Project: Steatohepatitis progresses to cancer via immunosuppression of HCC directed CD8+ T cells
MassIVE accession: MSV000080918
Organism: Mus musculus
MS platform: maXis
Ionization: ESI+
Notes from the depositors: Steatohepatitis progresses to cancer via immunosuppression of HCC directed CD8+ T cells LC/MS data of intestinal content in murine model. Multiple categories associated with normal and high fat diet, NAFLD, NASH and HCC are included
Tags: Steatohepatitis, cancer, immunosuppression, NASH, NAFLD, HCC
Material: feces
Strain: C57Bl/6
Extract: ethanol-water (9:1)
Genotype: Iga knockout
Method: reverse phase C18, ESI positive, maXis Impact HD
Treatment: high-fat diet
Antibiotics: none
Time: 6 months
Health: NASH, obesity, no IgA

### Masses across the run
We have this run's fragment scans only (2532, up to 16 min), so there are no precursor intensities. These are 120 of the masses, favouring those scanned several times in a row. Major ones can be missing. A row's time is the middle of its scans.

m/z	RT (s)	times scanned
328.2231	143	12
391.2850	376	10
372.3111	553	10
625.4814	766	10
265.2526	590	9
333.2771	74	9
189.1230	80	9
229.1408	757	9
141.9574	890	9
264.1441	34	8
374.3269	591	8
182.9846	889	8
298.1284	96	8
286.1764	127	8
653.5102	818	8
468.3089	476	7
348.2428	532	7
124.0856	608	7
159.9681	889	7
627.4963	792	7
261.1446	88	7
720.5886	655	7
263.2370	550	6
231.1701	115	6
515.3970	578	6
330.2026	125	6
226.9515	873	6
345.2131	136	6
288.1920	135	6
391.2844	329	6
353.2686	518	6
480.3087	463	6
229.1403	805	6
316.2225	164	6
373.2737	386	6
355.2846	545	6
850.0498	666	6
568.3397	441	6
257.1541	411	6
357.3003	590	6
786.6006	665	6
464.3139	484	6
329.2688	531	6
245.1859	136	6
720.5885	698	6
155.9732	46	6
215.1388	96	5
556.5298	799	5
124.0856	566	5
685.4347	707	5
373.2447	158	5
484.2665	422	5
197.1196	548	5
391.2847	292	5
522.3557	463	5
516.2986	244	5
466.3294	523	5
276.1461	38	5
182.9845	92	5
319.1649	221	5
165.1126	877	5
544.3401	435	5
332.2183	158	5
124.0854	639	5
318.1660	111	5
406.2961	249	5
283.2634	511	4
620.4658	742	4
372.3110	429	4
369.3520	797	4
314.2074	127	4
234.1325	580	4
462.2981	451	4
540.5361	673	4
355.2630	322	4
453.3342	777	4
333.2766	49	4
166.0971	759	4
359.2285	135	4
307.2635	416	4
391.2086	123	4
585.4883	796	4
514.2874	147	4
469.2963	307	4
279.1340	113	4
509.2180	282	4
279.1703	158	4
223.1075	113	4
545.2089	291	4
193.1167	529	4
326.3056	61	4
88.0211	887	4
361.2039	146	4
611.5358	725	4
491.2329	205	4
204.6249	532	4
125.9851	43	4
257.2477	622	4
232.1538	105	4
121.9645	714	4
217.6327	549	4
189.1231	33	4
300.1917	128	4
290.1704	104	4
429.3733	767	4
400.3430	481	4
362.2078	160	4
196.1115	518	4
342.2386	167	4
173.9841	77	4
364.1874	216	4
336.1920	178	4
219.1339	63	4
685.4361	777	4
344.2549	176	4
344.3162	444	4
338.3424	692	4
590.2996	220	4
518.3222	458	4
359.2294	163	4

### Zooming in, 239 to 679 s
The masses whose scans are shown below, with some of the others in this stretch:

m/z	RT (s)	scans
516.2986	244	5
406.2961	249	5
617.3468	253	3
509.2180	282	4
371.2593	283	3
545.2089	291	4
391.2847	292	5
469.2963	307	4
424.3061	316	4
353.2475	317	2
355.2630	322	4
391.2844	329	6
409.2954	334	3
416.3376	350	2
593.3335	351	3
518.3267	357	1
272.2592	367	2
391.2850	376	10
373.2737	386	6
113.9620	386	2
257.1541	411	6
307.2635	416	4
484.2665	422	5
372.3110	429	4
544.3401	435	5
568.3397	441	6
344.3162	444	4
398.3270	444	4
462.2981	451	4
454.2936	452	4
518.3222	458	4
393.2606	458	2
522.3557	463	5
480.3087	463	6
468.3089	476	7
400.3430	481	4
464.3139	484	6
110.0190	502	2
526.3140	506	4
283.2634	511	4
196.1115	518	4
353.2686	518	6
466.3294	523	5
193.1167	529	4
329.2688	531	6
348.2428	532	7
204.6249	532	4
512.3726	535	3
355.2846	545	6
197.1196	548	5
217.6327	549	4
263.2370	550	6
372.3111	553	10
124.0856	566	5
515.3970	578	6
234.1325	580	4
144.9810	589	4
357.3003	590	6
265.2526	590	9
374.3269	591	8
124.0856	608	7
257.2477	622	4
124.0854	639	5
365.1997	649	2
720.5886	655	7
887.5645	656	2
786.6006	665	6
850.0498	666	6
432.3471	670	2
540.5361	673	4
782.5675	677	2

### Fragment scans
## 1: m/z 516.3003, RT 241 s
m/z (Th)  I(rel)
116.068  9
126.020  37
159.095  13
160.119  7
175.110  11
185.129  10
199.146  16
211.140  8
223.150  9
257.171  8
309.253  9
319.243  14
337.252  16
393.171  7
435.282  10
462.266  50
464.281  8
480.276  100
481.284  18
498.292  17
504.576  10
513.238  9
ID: Ion formula C26H46NO7S+; adduct and structure open.
Peak formulas, by exact mass: 175.110 = C12H15O+; 223.150 = C14H23S+; 319.243 = C21H35S+; 337.252 = C24H33O+; 462.266 = C26H40NO4S+ (loss of 3 H2O); 480.276 = C26H42NO5S+ (loss of 2 H2O); 481.284 = C26H43NO5S+•
Chance of each structure for C26H45NO7S [M+H]+: taurohyocholic acid, CC(CCC(=O)NCCS(=O)(=O)O)C1CCC2C3C(O)C(O)C4CC(O)CCC4(C)C3CCC12C (6%); CC(CCC(=O)NCCS(=O)(=O)O)C1CCC2C3(O)CCC4CC(O)CCC4(C)C3CC(O)C12C (5%); other (89%)

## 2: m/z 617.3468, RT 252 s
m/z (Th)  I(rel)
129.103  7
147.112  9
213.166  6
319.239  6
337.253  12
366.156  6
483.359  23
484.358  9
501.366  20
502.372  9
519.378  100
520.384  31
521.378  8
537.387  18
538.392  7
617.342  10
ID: Likely formula C30H52N2O9S ([M+H]+, ion C30H53N2O9S+). Class: Steroids and steroid derivatives.
Peak formulas, by exact mass: 147.112 = C6H15N2O2+; 213.166 = C13H25S+; 337.253 = C21H37OS+; 366.156 = C15H28NO7S+; 483.359 = C27H51N2O3S+; 519.378 = C30H51N2O5+ (loss of H2O4S); 520.384 = C30H52N2O5+•; 537.387 = C30H53N2O6+ (loss of SO3); 617.342 = C30H53N2O9S+ (precursor)
Chance of each structure for C30H52N2O9S [M+H]+: CC(CCC(=O)NC(CCCCN)C(=O)O)C1CCC2C3C(O)CC4CC(OS(=O)(=O)O)CCC4(C)C3CC(O)C12C (in silico) (11%); other (89%)

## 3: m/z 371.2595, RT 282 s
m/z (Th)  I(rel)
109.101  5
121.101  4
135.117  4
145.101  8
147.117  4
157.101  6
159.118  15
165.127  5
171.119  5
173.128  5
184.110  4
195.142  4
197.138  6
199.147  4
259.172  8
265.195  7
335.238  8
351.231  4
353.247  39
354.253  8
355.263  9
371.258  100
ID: Ion formula C24H35O3+; adduct and structure open.
Peak formulas, by exact mass: 109.101 = C8H13+; 121.101 = C9H13+; 135.117 = C10H15+; 145.101 = C11H13+; 147.117 = C11H15+; 157.101 = C12H13+; 165.127 = C11H17O+; 199.147 = C15H19+; 265.195 = C20H25+; 353.247 = C24H33O2+ (loss of H2O); 371.258 = C24H35O3+ (precursor)

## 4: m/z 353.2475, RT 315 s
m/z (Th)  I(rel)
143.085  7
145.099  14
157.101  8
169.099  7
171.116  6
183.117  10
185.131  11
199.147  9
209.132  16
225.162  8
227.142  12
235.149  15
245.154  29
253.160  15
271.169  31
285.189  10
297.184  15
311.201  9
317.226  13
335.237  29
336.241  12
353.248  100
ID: Ion formula C24H33O2+; adduct and structure open. Class: Steroids and steroid derivatives.
Peak formulas, by exact mass: 143.085 = C11H11+; 157.101 = C12H13+; 171.116 = C13H15+; 185.131 = C14H17+; 199.147 = C15H19+; 209.132 = C16H17+; 225.162 = C17H21+; 227.142 = C16H19O+; 245.154 = C16H21O2+; 271.169 = C18H23O2+ (loss of C6H10); 297.184 = C20H25O2+ (loss of C4H8); 317.226 = C24H29+ (loss of 2 H2O); 353.248 = C24H33O2+ (precursor)

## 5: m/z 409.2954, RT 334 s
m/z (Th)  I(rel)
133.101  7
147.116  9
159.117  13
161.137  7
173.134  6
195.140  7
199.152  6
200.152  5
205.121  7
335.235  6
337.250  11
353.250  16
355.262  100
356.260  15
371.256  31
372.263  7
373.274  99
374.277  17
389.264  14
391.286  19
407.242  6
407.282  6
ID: Formula C24H40O5, ion [M+H]+. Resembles Muricholic acid (CC(CCC(=O)O)C1CCC2C3C(O)C(O)C4CC(O)CCC4(C)C3CCC12C) but not peak for peak; possibly an isomer. The spectrum does not separate it from cholic acid (CC(CCC(=O)O)C1CCC2C3C(O)CC4CC(O)CCC4(C)C3CC(O)C12C).
Peak formulas, by exact mass: 147.116 = C11H15+; 159.117 = C12H15+; 337.250 = C24H33O+; 355.262 = C24H35O2+ (loss of 3 H2O); 373.274 = C24H37O3+ (loss of 2 H2O)

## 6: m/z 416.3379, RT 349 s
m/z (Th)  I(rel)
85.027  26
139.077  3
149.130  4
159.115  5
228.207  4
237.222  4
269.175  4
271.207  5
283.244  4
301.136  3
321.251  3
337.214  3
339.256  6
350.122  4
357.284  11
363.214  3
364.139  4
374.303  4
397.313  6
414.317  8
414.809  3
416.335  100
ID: acylcarnitine; CAR 16:0;O; C23H45NO5; [M+H]+.

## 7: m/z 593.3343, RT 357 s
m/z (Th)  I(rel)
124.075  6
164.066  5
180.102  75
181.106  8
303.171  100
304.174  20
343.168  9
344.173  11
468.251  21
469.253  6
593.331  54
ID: Likely formula C33H44N4O6 ([M+H]+, ion C33H45N4O6+). Class: Tetrapyrroles and derivatives.
Peak formulas, by exact mass: 124.075 = C7H10NO+; 164.066 = C4H10N3O4+; 180.102 = C10H14NO2+; 303.171 = C20H21N3+•; 343.168 = C24H23O2+; 344.173 = C22H22N3O+; 468.251 = C31H34NO3+; 593.331 = C33H45N4O6+ (precursor)
Chance of each structure for C33H44N4O6 [M+H]+: Urobilinogen, CCC1=C(C)C(Cc2[nH]c(Cc3[nH]c(CC4NC(=O)C(C)=C4CC)c(C)c3CCC(=O)O)c(CCC(=O)O)c2C)NC1=O (47%); CCC1=C(C)C(Cc2[nH]c(Cc3[nH]c(CC4NC(=O)C(CC)=C4C)c(C)c3CCC(=O)O)c(CCC(=O)O)c2C)NC1=O (14%); other (39%)

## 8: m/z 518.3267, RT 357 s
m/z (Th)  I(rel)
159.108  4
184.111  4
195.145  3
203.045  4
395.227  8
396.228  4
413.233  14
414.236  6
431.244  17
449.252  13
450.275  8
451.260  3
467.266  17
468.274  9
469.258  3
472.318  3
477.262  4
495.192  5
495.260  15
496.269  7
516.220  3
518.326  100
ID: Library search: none. No confident formula. Mass differences fit CH2O2 to 472.318.

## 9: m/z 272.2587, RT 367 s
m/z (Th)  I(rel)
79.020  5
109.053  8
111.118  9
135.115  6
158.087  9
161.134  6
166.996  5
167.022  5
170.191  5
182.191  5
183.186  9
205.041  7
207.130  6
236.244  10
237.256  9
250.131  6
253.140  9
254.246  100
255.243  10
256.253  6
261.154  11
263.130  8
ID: Ion formula C16H34NO2+; adduct and structure open.
Peak formulas, by exact mass: 254.246 = C16H32NO+ (loss of H2O)

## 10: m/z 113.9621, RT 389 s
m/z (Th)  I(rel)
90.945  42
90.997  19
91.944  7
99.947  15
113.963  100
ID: Reads as inorganic or metal-containing ion.

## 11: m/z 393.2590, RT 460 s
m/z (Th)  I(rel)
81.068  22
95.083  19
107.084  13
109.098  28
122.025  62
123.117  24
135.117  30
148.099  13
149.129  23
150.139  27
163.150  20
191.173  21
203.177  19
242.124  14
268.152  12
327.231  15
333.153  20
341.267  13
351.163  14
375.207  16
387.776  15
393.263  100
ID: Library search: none. No confident formula. Small ions: 135.117 C10H15+, 123.117 C9H15+.

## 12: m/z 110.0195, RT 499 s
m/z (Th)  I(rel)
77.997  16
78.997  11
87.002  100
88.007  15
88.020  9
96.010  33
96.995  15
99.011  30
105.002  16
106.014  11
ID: Reads as inorganic or metal-containing ion. This scan alone may not settle the call.

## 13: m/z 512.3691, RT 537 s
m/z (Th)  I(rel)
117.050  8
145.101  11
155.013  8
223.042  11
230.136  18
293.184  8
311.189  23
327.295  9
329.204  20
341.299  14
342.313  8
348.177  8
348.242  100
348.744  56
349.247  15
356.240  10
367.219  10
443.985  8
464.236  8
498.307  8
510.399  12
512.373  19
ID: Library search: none. No confident formula. Small ions: 145.101 C11H13+.

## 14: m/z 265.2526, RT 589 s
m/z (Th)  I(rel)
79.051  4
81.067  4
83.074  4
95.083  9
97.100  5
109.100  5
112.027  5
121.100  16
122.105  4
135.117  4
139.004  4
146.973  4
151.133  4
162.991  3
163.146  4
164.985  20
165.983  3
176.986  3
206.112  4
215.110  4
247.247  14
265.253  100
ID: Ion formula probably C18H33O+. May be an in-source fragment.

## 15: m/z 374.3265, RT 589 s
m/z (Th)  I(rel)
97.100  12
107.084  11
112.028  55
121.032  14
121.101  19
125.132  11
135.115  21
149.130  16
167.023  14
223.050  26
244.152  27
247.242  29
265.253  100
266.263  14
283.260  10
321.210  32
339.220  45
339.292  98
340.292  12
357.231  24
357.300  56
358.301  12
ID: Ion formula C21H44NO4+; adduct and structure open.

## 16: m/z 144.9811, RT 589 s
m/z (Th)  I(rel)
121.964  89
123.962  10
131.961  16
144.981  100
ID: Reads as inorganic or metal-containing ion.

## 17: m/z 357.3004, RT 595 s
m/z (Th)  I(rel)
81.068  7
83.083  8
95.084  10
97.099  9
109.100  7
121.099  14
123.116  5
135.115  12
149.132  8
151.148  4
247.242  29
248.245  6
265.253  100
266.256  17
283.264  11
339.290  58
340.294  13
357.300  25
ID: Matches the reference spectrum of MG 18:1: C21H40O4, ion [M+H]+.
Peak formulas, by exact mass: 109.100 = C8H13+; 123.116 = C9H15+; 135.115 = C10H15+; 149.132 = C11H17+; 151.148 = C11H19+; 247.242 = C18H31+; 265.253 = C18H33O+ (loss of C3H8O3); 357.300 = C21H41O4+ (precursor)

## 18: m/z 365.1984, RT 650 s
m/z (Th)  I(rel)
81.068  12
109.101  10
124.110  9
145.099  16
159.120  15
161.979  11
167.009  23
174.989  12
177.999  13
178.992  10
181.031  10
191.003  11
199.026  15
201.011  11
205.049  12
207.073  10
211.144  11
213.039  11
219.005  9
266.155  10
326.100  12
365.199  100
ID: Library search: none. No confident formula. Small ions: 109.101 C8H13+.

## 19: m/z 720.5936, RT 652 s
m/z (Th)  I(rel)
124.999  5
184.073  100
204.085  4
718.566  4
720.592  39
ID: Level 3: PC O-32:0 | C40H82NO7P | [M+H]+.
Peak formulas, by exact mass: 124.999 = C2H6O4P+; 184.073 = C5H15NO4P+; 720.592 = C40H83NO7P+ (precursor)

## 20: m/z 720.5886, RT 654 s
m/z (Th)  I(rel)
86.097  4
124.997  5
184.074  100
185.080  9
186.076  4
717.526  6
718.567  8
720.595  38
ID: Level 3: PC O-32:0 | C40H82NO7P | [M+H]+. Sum composition; the individual chains are not resolved.
Peak formulas, by exact mass: 86.097 = C5H12N+; 720.595 = C40H83NO7P+ (precursor)

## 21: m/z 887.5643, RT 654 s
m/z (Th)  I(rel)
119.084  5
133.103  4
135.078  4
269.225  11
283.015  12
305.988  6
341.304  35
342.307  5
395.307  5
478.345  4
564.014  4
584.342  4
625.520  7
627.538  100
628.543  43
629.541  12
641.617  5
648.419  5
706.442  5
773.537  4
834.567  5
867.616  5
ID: Ion formula probably C47H84O13P+. This scan alone may not settle the call.

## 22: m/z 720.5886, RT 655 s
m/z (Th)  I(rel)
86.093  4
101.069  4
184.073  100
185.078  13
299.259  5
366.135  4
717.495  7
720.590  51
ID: Level 3: PC O-32:0 | C40H82NO7P | [M+H]+.
Peak formulas, by exact mass: 184.073 = C5H15NO4P+; 720.590 = C40H83NO7P+ (precursor)

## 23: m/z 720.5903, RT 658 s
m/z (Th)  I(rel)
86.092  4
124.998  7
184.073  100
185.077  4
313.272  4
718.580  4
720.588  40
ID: ether phosphatidylcholine; PC O-32:0; C40H82NO7P; [M+H]+.
Peak formulas, by exact mass: 184.073 = C5H15NO4P+; 313.272 = C19H37O3+; 720.588 = C40H83NO7P+ (precursor)

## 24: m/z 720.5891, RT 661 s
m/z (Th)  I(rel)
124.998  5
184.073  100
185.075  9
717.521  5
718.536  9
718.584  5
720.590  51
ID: Lipid: PC O-32:0 (C40H82NO7P, [M+H]+).
Peak formulas, by exact mass: 184.073 = C5H15NO4P+; 720.590 = C40H83NO7P+ (precursor)

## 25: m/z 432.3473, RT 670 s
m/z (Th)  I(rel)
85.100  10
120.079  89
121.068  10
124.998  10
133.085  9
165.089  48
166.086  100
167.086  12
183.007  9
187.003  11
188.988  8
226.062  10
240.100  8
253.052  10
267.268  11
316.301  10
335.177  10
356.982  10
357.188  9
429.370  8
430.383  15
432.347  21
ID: Ion formula C27H46NO3+; adduct and structure open.
Peak formulas, by exact mass: 85.100 = C6H13+; 166.086 = C9H12NO2+; 267.268 = C18H35O+; 432.347 = C27H46NO3+ (precursor)

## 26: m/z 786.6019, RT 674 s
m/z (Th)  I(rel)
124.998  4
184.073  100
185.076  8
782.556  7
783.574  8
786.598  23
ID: Ion formula C44H85NO8P+; adduct and structure open.
Peak formulas, by exact mass: 184.073 = C5H15NO4P+; 786.598 = C44H85NO8P+ (precursor)

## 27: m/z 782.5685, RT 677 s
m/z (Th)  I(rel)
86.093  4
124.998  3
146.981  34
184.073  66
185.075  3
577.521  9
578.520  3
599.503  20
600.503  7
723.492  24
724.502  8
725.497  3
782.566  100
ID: Ion formula C42H82NNaO8P+; adduct and structure open.
Peak formulas, by exact mass: 146.981 = C2H5NaO4P+; 577.521 = C40H67NO+•; 599.503 = C39H67O4+; 723.492 = C39H73NaO8P+ (loss of C3H9N); 782.566 = C42H82NNaO8P+ (precursor)

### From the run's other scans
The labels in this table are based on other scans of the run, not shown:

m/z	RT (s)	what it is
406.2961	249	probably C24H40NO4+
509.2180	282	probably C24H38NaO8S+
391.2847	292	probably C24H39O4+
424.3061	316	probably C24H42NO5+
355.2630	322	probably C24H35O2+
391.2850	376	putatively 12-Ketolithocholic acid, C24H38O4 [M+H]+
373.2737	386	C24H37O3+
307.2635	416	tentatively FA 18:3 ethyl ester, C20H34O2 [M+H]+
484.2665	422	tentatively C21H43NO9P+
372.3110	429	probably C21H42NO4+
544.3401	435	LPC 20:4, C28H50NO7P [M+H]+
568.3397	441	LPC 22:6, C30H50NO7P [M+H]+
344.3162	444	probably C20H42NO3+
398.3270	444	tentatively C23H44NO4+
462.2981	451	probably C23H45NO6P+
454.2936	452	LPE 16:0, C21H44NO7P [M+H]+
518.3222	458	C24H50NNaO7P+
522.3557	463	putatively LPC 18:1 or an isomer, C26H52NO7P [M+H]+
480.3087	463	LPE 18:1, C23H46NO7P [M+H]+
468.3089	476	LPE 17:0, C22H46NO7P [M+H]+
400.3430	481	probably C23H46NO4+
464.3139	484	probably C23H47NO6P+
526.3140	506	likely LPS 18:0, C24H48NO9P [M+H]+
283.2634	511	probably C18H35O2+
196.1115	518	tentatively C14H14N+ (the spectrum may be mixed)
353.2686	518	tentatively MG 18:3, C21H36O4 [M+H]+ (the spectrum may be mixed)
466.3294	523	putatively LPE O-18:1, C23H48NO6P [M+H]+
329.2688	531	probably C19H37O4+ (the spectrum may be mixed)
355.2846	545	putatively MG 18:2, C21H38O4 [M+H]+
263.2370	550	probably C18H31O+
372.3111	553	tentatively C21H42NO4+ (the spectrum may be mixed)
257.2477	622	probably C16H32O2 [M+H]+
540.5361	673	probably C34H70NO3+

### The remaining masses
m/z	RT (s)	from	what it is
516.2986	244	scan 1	C26H46NO7S+
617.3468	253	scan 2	probably C30H52N2O9S [M+H]+
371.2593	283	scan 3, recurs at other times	C24H35O3+ (perhaps background, or a peak's tail)
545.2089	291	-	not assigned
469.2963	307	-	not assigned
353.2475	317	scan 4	C24H33O2+
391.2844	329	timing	probably [M+H-H2O]+ of the molecule that gives 409.2954 (tentatively Muricholic acid or an isomer)
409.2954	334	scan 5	tentatively Muricholic acid or an isomer, C24H40O5 [M+H]+
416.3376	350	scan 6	CAR 16:0;O, C23H45NO5 [M+H]+
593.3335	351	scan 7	probably C33H44N4O6 [M+H]+
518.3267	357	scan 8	not assigned
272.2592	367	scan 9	C16H34NO2+
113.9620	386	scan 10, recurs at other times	probably an inorganic or metal-containing ion (perhaps background, or a peak's tail)
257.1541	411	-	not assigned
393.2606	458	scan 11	not assigned
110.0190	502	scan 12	probably an inorganic or metal-containing ion
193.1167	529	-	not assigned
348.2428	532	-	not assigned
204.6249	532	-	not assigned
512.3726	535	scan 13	not assigned
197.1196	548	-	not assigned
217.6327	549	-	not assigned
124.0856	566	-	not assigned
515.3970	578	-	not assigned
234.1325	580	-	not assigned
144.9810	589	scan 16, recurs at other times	probably an inorganic or metal-containing ion (perhaps background, or a peak's tail)
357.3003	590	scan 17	putatively MG 18:1, C21H40O4 [M+H]+
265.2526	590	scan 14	tentatively C18H33O+
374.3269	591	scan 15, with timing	probably [M+NH4]+ of the molecule that gives 357.3003 (putatively MG 18:1)
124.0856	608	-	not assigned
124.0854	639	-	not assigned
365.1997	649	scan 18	not assigned
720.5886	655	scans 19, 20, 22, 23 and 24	PC O-32:0, C40H82NO7P [M+H]+
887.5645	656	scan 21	tentatively C47H84O13P+
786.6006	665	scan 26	C44H85NO8P+
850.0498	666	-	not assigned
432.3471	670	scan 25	C27H46NO3+
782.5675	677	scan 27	C42H82NNaO8P+

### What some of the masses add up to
- At 334 s, 2 masses probably come from one molecule, tentatively Muricholic acid or an isomer (C24H40O5): 409.2954 [M+H]+ and 391.2844 [M+H-H2O]+.
- At 590 s, 2 masses probably come from one molecule, putatively MG 18:1 (C21H40O4): 357.3003 [M+H]+ and 374.3269 [M+NH4]+.